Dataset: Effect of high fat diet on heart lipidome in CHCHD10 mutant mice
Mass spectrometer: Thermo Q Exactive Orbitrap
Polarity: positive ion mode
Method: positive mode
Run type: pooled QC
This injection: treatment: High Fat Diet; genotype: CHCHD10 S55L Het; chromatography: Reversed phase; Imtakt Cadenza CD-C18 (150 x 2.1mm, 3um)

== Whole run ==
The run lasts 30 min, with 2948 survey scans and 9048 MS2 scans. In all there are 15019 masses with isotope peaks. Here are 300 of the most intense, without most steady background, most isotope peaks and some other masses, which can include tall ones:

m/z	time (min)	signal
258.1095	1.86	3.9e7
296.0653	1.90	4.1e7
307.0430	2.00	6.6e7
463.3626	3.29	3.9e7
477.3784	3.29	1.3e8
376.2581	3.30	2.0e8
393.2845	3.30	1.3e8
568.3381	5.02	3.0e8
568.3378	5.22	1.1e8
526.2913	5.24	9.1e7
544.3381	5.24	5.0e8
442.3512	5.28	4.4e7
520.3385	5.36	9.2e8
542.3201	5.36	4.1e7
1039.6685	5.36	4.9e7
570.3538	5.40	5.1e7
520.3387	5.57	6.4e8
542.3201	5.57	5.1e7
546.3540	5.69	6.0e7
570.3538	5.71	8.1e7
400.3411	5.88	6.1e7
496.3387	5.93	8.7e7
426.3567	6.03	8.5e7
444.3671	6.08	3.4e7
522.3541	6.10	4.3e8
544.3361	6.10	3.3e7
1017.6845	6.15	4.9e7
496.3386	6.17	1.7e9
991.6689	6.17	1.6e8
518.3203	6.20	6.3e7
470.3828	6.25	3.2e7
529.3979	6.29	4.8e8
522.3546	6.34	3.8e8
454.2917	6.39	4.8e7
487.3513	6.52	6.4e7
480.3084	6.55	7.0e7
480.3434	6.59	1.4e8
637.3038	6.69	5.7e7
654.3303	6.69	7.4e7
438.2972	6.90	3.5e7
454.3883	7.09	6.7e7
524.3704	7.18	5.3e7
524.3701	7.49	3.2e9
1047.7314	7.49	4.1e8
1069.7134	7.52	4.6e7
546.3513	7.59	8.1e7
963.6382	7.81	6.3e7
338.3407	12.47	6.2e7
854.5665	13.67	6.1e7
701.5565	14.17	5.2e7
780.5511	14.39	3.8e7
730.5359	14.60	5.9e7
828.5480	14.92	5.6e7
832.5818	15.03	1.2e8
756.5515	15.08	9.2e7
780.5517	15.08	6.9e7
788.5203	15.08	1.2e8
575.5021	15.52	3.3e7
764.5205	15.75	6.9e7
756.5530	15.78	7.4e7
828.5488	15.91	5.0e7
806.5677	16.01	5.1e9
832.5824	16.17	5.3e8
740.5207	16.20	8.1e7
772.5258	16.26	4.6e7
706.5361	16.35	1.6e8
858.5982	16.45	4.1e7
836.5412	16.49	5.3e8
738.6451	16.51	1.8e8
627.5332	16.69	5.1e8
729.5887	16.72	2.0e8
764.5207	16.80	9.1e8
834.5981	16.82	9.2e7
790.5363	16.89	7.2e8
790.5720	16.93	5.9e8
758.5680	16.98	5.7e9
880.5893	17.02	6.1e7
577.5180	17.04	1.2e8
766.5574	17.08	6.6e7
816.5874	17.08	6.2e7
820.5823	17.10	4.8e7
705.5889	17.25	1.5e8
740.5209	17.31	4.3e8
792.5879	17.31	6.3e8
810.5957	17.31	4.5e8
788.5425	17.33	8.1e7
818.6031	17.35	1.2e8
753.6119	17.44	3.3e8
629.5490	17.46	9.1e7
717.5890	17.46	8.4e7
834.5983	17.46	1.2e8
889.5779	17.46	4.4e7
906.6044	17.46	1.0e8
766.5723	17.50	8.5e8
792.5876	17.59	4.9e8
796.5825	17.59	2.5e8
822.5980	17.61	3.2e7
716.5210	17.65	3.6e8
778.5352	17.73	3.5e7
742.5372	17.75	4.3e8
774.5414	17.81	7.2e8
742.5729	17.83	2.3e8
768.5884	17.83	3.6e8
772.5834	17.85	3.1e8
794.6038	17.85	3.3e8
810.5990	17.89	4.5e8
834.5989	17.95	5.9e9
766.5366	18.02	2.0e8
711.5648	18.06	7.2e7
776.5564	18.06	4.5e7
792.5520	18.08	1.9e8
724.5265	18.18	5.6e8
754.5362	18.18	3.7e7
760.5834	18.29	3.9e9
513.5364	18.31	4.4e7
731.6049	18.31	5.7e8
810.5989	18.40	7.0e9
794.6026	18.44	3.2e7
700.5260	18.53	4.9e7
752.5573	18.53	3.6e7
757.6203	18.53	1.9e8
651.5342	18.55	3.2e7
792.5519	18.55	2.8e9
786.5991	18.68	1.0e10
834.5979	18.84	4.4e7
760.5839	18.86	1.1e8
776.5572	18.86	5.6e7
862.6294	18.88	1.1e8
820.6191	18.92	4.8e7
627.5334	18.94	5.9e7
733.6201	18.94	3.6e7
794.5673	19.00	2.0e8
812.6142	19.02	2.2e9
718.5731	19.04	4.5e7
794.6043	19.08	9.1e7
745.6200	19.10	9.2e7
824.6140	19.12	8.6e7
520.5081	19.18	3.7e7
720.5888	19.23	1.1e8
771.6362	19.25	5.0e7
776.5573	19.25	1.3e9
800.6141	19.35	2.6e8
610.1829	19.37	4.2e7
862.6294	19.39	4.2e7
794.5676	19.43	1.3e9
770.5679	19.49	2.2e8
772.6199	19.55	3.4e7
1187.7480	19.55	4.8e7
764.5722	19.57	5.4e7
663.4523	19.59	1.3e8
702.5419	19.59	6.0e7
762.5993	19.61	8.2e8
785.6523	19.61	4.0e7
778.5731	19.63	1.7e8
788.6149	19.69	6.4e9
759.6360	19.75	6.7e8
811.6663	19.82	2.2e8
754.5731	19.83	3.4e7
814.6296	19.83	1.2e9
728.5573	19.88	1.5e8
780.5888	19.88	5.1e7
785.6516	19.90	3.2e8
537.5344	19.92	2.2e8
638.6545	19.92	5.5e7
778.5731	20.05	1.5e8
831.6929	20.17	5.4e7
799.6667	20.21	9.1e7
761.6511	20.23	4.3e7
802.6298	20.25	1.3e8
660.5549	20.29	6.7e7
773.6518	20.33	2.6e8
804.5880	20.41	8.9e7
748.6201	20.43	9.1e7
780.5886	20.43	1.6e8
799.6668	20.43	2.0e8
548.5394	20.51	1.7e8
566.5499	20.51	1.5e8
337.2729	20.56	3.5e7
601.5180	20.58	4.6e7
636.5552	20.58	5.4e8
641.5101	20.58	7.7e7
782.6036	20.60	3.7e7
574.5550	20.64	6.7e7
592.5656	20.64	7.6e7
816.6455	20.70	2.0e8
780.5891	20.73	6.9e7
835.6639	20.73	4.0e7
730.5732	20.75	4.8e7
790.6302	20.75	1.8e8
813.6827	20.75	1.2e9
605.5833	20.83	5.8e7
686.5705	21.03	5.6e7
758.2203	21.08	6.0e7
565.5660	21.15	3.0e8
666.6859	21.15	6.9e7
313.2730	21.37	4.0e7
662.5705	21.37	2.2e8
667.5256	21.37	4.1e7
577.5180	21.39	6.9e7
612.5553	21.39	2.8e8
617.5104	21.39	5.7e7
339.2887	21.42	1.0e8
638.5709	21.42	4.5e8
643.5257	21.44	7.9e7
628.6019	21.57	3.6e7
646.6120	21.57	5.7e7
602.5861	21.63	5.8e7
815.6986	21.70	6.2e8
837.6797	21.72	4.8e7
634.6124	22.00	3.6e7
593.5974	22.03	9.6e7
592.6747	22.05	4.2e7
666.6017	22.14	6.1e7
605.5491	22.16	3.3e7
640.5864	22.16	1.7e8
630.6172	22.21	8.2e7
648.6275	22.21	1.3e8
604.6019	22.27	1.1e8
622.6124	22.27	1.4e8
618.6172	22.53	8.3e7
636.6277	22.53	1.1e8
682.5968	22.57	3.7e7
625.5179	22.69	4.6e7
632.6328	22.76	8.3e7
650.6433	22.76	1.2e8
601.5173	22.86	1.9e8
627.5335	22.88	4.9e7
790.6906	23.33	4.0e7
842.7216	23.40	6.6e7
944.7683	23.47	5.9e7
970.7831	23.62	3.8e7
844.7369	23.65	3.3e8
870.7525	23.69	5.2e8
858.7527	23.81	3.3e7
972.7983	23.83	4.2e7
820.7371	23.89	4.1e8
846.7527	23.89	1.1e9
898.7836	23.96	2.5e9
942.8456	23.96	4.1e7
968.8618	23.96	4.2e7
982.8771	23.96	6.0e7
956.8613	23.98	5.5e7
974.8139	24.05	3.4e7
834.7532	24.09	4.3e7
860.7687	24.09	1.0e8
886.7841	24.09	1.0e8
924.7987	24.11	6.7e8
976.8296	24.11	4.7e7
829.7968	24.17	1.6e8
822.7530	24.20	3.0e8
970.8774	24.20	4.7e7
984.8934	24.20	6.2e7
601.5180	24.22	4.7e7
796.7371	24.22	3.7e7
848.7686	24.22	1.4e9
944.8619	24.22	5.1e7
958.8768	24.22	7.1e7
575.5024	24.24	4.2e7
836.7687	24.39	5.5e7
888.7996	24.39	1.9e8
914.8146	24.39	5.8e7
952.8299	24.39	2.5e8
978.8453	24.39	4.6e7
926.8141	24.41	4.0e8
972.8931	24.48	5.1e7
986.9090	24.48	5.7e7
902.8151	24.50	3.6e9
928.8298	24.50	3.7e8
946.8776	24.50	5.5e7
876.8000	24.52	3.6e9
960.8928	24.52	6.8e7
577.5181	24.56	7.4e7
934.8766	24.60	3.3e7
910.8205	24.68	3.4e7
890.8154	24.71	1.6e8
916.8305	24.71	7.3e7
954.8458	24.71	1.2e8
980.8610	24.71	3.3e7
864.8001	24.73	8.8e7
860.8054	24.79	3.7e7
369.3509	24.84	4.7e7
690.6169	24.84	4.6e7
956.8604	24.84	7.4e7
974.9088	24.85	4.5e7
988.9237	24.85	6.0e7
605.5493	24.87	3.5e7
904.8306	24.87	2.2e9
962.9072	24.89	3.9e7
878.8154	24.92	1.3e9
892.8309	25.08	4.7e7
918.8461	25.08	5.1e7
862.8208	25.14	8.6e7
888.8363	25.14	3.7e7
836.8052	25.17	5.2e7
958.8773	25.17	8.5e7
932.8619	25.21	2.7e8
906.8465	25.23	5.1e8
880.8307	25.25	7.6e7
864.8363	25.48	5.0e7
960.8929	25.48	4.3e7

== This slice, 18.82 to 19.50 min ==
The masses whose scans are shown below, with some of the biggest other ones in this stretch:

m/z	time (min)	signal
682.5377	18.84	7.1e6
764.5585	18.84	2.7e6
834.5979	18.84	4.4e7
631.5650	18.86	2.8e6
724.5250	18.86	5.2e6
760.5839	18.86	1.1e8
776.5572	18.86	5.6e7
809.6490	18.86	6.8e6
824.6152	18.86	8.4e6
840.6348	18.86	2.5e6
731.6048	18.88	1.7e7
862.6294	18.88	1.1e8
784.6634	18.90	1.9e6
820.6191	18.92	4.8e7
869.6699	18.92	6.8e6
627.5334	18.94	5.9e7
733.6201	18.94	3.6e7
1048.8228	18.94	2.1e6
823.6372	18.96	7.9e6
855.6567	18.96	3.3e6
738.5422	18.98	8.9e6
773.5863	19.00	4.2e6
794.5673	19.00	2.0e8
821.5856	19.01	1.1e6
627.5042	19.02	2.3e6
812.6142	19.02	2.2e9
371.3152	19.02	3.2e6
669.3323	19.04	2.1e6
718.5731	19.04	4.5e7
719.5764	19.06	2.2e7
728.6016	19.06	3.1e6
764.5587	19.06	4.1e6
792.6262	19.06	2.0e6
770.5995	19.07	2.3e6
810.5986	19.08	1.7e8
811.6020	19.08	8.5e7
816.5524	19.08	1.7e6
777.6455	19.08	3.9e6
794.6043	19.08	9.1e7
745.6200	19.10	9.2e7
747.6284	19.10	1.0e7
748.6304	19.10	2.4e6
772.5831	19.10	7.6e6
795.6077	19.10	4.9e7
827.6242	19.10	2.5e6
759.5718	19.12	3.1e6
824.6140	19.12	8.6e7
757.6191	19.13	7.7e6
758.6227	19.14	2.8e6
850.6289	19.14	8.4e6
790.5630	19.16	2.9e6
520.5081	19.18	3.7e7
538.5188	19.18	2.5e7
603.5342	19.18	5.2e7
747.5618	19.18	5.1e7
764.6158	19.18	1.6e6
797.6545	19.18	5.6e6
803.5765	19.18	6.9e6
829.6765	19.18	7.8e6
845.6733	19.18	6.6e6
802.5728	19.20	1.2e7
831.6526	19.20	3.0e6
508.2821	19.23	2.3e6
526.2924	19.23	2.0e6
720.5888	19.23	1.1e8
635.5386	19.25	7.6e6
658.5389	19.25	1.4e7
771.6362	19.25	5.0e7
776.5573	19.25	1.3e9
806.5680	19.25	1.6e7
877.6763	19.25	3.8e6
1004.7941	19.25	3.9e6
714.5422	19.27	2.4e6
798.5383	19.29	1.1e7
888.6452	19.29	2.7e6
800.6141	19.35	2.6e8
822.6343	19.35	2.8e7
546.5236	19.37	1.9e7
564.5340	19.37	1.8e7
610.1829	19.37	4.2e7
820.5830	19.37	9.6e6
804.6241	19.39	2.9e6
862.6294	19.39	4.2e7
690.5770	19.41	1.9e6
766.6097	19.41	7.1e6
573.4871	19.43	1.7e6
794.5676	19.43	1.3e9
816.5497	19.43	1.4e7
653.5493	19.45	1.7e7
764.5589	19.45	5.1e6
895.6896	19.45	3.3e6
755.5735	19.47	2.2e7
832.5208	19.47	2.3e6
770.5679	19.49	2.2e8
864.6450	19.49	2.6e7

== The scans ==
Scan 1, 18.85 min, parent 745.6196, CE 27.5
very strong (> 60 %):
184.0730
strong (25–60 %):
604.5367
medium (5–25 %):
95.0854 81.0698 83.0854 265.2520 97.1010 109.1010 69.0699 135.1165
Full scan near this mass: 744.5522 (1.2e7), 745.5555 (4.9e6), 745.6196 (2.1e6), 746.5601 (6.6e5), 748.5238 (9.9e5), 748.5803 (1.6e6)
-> Probably SM 37:1;O2, C42H85N2O6P, as [M+H]+. Confidence 0.73. The spectrum may be mixed.
Annotated peaks:
  69.0699 C5H9+
  81.0698 C6H9+
  83.0854 C6H11+
  95.0854 C7H11+
  97.1010 C7H13+
  109.1010 C8H13+
  135.1165 C10H15+
  265.2520 C18H33O+

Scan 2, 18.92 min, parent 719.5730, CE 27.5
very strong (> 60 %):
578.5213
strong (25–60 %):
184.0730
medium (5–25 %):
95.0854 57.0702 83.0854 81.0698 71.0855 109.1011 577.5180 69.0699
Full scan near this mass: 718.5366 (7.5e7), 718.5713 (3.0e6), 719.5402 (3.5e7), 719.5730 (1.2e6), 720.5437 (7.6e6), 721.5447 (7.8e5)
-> Small ions: 109.1011 C8H13+, 95.0854 C7H11+, 83.0854 C6H11+, 81.0698 C6H9+, 71.0855 C5H11+, 69.0699 C5H9+, 57.0702 C4H9+. The spectrum may be mixed.

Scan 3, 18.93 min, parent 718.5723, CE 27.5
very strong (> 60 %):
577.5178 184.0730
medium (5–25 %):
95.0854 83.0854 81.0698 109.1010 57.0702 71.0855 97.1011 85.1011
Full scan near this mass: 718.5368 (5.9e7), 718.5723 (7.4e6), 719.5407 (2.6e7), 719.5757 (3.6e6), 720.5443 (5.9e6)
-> Tentative composition C40H81NO7P+. Confidence 0.81. The spectrum may be mixed.
Annotated peaks:
  57.0702 C4H9+
  71.0855 C5H11+
  81.0698 C6H9+
  83.0854 C6H11+
  85.1011 C6H13+
  95.0854 C7H11+
  97.1011 C7H13+
  109.1010 C8H13+
  577.5178 C37H69O4+

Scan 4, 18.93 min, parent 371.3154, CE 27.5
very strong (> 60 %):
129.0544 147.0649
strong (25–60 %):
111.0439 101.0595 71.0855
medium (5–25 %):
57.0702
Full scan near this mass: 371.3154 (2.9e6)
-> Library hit: Di(2-ethylhexyl) adipate; C22H42O4; [M+H]+; CCCCC(CC)COC(=O)CCCCC(=O)OCC(CC)CCCC.
Annotated peaks:
  57.0702 C4H9+ (*CCCC)
  71.0855 C5H11+
  101.0595 C5H9O2+
  111.0439 C6H7O2+
  129.0544 C6H9O3+
  147.0649 C6H11O4+

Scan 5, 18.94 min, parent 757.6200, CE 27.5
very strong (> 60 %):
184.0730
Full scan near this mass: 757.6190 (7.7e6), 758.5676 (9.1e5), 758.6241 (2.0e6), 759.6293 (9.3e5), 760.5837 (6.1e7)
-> [M+H]+ of SM 38:2;O2, C43H85N2O6P. Confidence 0.95.

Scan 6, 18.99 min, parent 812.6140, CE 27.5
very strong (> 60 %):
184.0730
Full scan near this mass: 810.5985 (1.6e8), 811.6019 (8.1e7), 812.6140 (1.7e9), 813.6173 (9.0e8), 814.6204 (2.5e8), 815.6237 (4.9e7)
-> [M+H]+ of PC 38:3, C46H86NO8P. Confidence 0.96.

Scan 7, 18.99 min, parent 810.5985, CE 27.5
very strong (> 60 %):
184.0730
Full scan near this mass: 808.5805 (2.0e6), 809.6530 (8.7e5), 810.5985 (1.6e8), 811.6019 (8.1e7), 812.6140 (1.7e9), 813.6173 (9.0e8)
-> C46H85NO8P+; most likely C46H84NO8P as [M+H]+. No structure assigned. Confidence 1.00. Likely class: Glycerophospholipids.

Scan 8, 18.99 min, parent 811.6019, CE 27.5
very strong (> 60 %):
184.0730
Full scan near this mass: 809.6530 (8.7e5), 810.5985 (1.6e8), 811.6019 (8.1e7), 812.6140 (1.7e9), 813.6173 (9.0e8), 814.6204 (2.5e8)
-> [M+H]+ of PC 38:4, C46H84NO8P. What was isolated is the M+1 isotope of that ion. Confidence 0.93.

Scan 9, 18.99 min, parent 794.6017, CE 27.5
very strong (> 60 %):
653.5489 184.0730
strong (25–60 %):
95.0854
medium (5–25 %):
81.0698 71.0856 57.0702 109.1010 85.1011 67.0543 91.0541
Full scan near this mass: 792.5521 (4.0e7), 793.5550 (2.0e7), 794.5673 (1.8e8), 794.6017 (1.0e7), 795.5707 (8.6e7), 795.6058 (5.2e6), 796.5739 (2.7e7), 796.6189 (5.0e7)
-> A weak lead: PC O-38:5, C46H84NO7P, [M+H]+. This scan alone may not settle the call. Confidence 0.69. The spectrum may be mixed.
Annotated peaks:
  57.0702 C4H9+
  67.0543 C5H7+
  71.0856 C5H11+
  81.0698 C6H9+
  85.1011 C6H13+
  91.0541 C7H7+
  95.0854 C7H11+
  109.1010 C8H13+

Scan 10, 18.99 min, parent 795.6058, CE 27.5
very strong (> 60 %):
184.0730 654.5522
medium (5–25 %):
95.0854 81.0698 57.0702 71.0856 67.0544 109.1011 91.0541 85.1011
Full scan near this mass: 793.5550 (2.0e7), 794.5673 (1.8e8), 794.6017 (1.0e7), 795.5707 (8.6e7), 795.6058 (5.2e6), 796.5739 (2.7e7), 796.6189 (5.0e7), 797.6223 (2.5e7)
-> A weak lead: PC O-38:5, C46H84NO7P, [M+H]+. What was isolated is the M+1 isotope of that ion. Confidence 0.68. The spectrum may be mixed.

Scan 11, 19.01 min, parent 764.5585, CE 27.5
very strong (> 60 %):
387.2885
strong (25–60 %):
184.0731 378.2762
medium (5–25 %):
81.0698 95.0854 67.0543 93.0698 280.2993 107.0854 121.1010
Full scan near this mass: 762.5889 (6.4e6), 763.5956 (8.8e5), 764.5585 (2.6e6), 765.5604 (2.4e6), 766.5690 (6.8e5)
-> The ion is C44H79NO7P+. Confidence 0.97. Likely class: Glycerophospholipids.
Annotated peaks:
  67.0543 C5H7+
  81.0698 C6H9+
  93.0698 C7H9+
  95.0854 C7H11+
  107.0854 C8H11+
  121.1010 C9H13+
  280.2993 C19H38N+
  378.2762 C19H41NO4P+
  387.2885 C25H39O3+

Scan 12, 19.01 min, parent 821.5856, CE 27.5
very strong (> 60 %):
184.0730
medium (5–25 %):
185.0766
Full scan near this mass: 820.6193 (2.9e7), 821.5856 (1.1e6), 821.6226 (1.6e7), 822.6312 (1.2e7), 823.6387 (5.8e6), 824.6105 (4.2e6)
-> Tentative composition C47H83NO8P+. The spectrum may be mixed.

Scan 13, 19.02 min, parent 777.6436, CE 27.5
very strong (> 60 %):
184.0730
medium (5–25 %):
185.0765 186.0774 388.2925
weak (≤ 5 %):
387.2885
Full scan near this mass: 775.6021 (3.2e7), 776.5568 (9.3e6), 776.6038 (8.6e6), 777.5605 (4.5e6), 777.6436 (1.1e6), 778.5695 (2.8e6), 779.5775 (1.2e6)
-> A weak lead: PC O-35:1, C43H86NO7P, [M+NH4]+. Confidence 0.69. The spectrum may be mixed.
Annotated peaks:
  387.2885 C25H39O3+

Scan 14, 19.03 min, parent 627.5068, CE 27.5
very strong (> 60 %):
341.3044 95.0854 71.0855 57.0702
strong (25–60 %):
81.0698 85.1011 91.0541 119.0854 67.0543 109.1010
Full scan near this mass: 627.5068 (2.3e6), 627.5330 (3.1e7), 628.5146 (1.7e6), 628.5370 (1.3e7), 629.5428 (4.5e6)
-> Small ions: 119.0854 C9H11+, 109.1010 C8H13+, 95.0854 C7H11+, 91.0541 C7H7+, 85.1011 C6H13+, 81.0698 C6H9+, 71.0855 C5H11+, 67.0543 C5H7+, 57.0702 C4H9+. Candidate ion formulas, none certain: C39H67N2O4+ 0.19. The spectrum may be mixed.

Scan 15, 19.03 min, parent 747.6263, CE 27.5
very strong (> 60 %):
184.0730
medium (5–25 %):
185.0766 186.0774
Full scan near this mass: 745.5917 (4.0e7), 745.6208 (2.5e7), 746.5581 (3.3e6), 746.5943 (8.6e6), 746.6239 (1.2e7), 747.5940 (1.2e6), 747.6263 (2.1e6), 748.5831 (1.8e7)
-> [M+H]+ of SM 37:1;O2, C42H85N2O6P. What was isolated is the M+2 isotope of that ion. Confidence 0.92.

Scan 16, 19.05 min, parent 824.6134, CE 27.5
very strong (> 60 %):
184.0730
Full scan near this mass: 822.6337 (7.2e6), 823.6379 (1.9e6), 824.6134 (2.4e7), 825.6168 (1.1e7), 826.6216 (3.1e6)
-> The ion is C47H87NO8P+. Confidence 1.00. Likely class: Glycerophospholipids.

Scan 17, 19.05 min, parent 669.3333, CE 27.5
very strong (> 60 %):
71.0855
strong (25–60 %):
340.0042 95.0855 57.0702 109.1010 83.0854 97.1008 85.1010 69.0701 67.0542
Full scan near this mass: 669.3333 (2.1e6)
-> Small ions: 109.1010 C8H13+, 97.1008 C7H13+, 95.0855 C7H11+, 85.1010 C6H13+, 83.0854 C6H11+, 71.0855 C5H11+, 69.0701 C5H9+, 67.0542 C5H7+, 57.0702 C4H9+.

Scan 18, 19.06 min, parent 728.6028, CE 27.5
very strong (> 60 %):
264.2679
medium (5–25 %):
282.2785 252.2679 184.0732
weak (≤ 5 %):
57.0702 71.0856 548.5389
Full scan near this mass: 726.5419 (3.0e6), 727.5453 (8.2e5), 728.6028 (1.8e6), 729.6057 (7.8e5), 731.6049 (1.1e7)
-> hexosylceramide; HexCer 18:1;O2/18:0; C42H81NO8; [M+H]+.
Annotated peaks:
  57.0702 C4H9+
  71.0856 C5H11+
  252.2679 C17H34N+
  264.2679 C18H34N+
  282.2785 C18H36NO+
  548.5389 C36H70NO2+

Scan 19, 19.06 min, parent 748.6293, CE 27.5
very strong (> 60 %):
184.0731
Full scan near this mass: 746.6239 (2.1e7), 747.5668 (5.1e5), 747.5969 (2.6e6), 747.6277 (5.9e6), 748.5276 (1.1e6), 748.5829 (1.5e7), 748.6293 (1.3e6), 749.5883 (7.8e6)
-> A weak lead: SM 36:1;O2, C41H83N2O6P, [M+NH4]+. Another ion of the same compound would help confirm this. Confidence 0.51. The spectrum may be mixed.

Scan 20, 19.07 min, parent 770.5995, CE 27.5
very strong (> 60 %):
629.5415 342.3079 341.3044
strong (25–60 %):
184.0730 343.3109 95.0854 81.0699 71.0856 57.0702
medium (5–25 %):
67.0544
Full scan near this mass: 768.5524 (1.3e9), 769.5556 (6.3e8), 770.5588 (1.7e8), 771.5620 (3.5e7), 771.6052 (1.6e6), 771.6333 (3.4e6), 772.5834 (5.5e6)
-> Small ions: 95.0854 C7H11+, 81.0699 C6H9+, 71.0856 C5H11+, 67.0544 C5H7+, 57.0702 C4H9+. The spectrum may be mixed.

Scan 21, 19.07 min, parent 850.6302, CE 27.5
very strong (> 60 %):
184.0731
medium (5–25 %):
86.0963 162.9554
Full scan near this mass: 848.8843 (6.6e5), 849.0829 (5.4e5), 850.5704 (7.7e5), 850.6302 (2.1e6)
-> The ion is C49H89NO8P+. Confidence 0.98.
Annotated peaks:
  86.0963 C5H12N+

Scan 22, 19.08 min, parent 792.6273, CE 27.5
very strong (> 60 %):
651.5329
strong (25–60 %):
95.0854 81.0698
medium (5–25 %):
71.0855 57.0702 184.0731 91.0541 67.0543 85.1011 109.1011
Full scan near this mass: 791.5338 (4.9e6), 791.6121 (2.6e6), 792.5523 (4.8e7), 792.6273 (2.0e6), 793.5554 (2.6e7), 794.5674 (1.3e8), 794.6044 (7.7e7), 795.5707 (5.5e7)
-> Tentative composition C47H87NO6P+. Another ion of the same compound would help confirm this. Confidence 0.66. The spectrum may be mixed.
Annotated peaks:
  57.0702 C4H9+
  67.0543 C5H7+
  71.0855 C5H11+
  81.0698 C6H9+
  85.1011 C6H13+
  91.0541 C7H7+
  95.0854 C7H11+
  109.1011 C8H13+
  651.5329 C39H74NO4P+•

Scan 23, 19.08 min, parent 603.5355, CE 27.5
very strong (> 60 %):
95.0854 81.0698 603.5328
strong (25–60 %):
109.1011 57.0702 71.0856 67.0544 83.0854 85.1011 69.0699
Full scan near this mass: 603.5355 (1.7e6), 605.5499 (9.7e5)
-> C39H71O4+; most likely C39H72O5 as [M+H-H2O]+. No structure assigned. Confidence 0.86.
Annotated peaks:
  57.0702 C4H9+
  67.0544 C5H7+
  69.0699 C5H9+
  71.0856 C5H11+
  81.0698 C6H9+
  83.0854 C6H11+
  85.1011 C6H13+
  95.0854 C7H11+
  109.1011 C8H13+
  603.5328 C39H71O4+ precursor

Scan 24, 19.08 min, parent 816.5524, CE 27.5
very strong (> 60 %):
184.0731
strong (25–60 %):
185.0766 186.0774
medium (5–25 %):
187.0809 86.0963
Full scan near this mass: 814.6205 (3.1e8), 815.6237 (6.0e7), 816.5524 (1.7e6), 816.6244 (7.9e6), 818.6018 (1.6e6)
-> Tentative composition C47H79NO8P+. The spectrum may be mixed.
Annotated peaks:
  86.0963 C5H12N+

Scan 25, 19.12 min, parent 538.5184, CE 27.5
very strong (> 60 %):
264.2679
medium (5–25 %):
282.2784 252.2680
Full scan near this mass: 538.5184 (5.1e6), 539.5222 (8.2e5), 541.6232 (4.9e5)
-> Cer 18:1;O2/16:0, C34H67NO3, [M+H]+; ceramide by its class-specific fragments.
Annotated peaks:
  252.2680 C17H34N+
  264.2679 C18H34N+
  282.2784 C18H36NO+

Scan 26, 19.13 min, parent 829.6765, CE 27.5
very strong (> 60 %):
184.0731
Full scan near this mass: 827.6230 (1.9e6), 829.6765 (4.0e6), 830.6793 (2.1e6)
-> Tentative composition C47H94N2O7P+. Confidence 0.64.

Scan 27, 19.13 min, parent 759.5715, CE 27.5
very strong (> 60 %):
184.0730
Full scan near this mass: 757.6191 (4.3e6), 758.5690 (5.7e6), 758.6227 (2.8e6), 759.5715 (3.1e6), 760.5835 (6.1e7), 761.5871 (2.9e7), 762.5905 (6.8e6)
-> Probably PC 34:2, C42H80NO8P, as [M+H]+. What was isolated is the M+1 isotope of that ion. Confidence 0.88.

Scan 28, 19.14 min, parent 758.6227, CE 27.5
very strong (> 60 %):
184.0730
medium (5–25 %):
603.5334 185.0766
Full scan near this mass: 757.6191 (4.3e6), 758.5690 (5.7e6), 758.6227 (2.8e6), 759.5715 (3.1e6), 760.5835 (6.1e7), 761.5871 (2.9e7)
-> Probably SM 38:2;O2, C43H85N2O6P, as [M+H]+. What was isolated is the M+1 isotope of that ion. Confidence 0.77. The spectrum may be mixed.

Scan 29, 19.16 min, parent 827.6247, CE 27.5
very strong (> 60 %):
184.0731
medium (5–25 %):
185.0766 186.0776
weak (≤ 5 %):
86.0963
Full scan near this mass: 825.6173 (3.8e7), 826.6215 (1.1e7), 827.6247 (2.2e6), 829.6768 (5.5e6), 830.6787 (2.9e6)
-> Tentative composition C46H88N2O8P+. Confidence 0.52.
Annotated peaks:
  86.0963 C5H12N+

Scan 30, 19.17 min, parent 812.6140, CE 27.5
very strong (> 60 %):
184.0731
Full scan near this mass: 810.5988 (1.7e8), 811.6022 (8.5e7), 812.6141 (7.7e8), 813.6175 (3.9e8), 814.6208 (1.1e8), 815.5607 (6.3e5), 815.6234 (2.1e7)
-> C46H87NO8P+; most likely C46H86NO8P as [M+H]+. No structure assigned. Confidence 0.89. Likely class: Glycerophospholipids.

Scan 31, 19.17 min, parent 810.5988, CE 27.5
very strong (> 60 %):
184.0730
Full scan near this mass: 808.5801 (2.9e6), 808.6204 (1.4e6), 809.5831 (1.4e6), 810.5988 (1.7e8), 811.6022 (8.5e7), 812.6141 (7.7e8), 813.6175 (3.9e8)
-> C46H85NO8P+; most likely C46H84NO8P as [M+H]+. No structure assigned. Confidence 0.85.

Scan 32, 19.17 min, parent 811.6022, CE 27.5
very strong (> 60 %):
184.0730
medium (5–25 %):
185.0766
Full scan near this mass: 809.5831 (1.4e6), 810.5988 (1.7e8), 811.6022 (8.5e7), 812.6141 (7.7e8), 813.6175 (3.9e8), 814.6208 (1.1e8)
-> [M+H]+ of PC 38:4, C46H84NO8P. What was isolated is the M+1 isotope of that ion. Confidence 0.93.

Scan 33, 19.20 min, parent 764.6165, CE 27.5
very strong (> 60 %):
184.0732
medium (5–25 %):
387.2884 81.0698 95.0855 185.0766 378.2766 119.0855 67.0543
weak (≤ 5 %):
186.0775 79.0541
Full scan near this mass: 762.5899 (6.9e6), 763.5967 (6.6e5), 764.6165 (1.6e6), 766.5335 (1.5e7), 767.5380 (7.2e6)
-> Small ions: 119.0855 C9H11+, 95.0855 C7H11+, 81.0698 C6H9+, 67.0543 C5H7+.

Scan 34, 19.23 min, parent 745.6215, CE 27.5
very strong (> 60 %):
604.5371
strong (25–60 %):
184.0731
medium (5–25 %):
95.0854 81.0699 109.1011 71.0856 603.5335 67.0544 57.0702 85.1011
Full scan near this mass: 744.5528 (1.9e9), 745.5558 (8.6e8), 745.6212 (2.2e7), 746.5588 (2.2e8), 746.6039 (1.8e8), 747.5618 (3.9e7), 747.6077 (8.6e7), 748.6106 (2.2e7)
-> C42H86N2O6P+; most likely C42H85N2O6P as [M+H]+. No structure assigned. Confidence 0.77. The spectrum may be mixed.
Annotated peaks:
  57.0702 C4H9+
  67.0544 C5H7+
  71.0856 C5H11+
  81.0699 C6H9+
  85.1011 C6H13+
  95.0854 C7H11+
  109.1011 C8H13+

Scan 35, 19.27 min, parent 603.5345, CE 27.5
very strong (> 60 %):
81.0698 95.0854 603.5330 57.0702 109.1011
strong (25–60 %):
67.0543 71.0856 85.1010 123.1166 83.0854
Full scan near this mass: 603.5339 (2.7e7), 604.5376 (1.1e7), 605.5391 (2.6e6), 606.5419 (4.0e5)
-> C39H71O4+; most likely C39H72O5 as [M+H-H2O]+. No structure assigned. Confidence 0.86.
Annotated peaks:
  57.0702 C4H9+
  67.0543 C5H7+
  71.0856 C5H11+
  81.0698 C6H9+
  83.0854 C6H11+
  85.1010 C6H13+
  95.0854 C7H11+
  109.1011 C8H13+
  123.1166 C9H15+
  603.5330 C39H71O4+ precursor

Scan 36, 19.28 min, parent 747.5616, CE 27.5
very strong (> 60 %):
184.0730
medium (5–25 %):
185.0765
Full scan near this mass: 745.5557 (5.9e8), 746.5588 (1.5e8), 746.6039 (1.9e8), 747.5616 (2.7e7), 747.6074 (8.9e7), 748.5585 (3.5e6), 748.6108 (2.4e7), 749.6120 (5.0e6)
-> Candidate ion formulas, none certain: C40H80N2O8P+ 0.50. Top candidate: [M+H]+ of C40H79N2O8P. The spectrum may be mixed.

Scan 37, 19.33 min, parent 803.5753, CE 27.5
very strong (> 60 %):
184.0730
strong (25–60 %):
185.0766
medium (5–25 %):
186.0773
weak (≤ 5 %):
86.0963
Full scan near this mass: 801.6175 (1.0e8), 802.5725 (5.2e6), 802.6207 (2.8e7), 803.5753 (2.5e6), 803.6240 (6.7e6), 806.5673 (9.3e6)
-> The ion is C47H81NO7P+. What was isolated is the M+1 isotope of that ion. Confidence 0.94. The spectrum may be mixed.

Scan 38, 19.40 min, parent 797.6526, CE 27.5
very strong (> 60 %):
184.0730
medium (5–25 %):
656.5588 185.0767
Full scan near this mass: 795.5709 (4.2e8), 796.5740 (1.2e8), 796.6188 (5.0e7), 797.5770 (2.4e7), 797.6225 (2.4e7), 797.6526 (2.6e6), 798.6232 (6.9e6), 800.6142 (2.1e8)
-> [M+H]+ of SM 41:3;O2, C46H89N2O6P. This scan alone may not settle the call. Confidence 0.91. The spectrum may be mixed.

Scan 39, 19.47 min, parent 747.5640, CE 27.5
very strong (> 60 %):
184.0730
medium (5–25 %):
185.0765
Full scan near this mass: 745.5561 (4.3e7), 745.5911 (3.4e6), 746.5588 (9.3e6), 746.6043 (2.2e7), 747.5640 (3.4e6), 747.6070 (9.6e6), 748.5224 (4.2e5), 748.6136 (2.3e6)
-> Candidate ion formulas, none certain: C40H80N2O8P+ 0.53. Top candidate: [M+H]+ of C40H79N2O8P. The spectrum may be mixed.

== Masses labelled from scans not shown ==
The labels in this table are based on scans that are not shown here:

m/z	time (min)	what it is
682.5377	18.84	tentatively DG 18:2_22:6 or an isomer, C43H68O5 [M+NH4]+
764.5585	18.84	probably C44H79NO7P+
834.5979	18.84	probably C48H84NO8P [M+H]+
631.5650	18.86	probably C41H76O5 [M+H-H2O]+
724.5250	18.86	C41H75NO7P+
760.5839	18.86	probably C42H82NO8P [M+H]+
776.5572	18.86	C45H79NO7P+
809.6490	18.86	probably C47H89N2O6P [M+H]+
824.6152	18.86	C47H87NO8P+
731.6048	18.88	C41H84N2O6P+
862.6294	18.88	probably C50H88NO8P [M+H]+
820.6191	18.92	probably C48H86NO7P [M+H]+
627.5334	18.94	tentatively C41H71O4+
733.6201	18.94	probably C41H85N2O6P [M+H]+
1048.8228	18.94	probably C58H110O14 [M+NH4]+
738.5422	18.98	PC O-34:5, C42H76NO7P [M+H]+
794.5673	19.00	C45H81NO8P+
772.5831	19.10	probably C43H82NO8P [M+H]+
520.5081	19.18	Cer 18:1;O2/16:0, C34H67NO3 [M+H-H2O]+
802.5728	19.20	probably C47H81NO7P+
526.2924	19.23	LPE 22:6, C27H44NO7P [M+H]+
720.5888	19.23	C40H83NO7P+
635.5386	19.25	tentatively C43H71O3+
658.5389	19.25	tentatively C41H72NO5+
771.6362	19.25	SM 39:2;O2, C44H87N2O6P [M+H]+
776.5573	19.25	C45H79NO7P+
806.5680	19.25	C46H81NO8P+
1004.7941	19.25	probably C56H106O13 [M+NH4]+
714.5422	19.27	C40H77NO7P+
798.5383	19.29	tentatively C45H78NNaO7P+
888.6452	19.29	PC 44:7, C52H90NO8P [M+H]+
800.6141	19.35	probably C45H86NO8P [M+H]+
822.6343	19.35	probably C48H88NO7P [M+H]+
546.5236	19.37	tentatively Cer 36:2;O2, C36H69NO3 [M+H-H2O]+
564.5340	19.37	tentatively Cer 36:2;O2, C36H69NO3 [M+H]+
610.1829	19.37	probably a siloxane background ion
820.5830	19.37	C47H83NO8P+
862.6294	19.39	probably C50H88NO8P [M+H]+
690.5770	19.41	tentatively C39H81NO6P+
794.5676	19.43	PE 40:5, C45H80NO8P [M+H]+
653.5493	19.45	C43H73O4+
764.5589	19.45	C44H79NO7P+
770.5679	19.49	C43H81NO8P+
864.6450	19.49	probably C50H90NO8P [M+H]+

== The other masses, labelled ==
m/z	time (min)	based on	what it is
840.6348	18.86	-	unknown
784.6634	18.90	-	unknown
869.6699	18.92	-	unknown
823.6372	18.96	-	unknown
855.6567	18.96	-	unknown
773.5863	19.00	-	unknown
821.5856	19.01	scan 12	perhaps an isotope peak of C47H83NO8P+
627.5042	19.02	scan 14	unknown
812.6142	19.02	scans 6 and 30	PC 38:3, C46H86NO8P [M+H]+
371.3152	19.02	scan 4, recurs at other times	putatively Di(2-ethylhexyl) adipate, C22H42O4 [M+H]+, usually a lab contaminant (perhaps background, or a peak's tail)
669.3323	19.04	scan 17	unknown
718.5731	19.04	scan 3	tentatively C40H81NO7P+ (the spectrum may be mixed)
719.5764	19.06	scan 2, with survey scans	probably an isotope peak of 718.5731
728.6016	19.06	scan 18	HexCer 18:1;O2/18:0, C42H81NO8 [M+H]+
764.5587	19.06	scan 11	C44H79NO7P+
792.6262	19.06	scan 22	tentatively C47H87NO6P+ (the spectrum may be mixed)
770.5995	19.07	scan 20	unknown
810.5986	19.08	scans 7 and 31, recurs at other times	probably C46H84NO8P [M+H]+ (perhaps background, or a peak's tail)
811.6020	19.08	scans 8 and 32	perhaps an isotope peak of C46H85NO8P+
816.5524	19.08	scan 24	tentatively C47H79NO8P+ (the spectrum may be mixed)
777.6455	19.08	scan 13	tentatively PC O-35:1, C43H86NO7P [M+NH4]+ (the spectrum may be mixed)
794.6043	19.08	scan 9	tentatively PC O-38:5, C46H84NO7P [M+H]+ (the spectrum may be mixed)
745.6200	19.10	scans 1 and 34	likely SM 37:1;O2, C42H85N2O6P [M+H]+ (the spectrum may be mixed)
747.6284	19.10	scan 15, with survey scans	probably an isotope peak of 745.6200
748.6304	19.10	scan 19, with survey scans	probably an isotope peak of 745.6200, and not the ion that its scan alone suggests
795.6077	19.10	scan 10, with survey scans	probably an isotope peak of 794.6043
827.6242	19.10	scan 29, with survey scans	probably an isotope peak of 824.6140, and not the ion that its scan alone suggests
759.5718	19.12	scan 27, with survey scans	probably an isotope peak of 758.5674
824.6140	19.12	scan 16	C47H87NO8P+
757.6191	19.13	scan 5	SM 38:2;O2, C43H85N2O6P [M+H]+
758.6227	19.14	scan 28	perhaps an isotope peak of C43H86N2O6P+
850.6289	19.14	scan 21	C49H89NO8P+
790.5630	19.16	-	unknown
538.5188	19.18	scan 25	Cer 18:1;O2/16:0, C34H67NO3 [M+H]+
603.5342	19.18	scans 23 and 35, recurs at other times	probably C39H72O5 [M+H-H2O]+ (perhaps background, or a peak's tail)
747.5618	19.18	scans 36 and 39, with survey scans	probably an isotope peak of 744.5528
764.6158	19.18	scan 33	unknown
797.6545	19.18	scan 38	likely SM 41:3;O2, C46H89N2O6P [M+H]+ (the spectrum may be mixed)
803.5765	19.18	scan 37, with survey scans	probably an isotope peak of 802.5728
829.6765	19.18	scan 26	tentatively C47H94N2O7P+
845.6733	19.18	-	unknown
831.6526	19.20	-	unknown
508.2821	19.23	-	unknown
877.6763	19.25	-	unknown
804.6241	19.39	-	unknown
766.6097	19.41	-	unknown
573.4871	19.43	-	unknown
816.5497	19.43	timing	probably [M+Na]+ of the molecule that gives 794.5676 (PE 40:5)
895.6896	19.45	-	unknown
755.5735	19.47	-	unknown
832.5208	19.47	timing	probably [M+K]+ of the molecule that gives 794.5676 (PE 40:5)

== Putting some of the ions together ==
- At 19.43 min, 3 masses probably come from one molecule, PE 40:5 (C45H80NO8P): 794.5676 [M+H]+, 816.5497 [M+Na]+ and 832.5208 [M+K]+.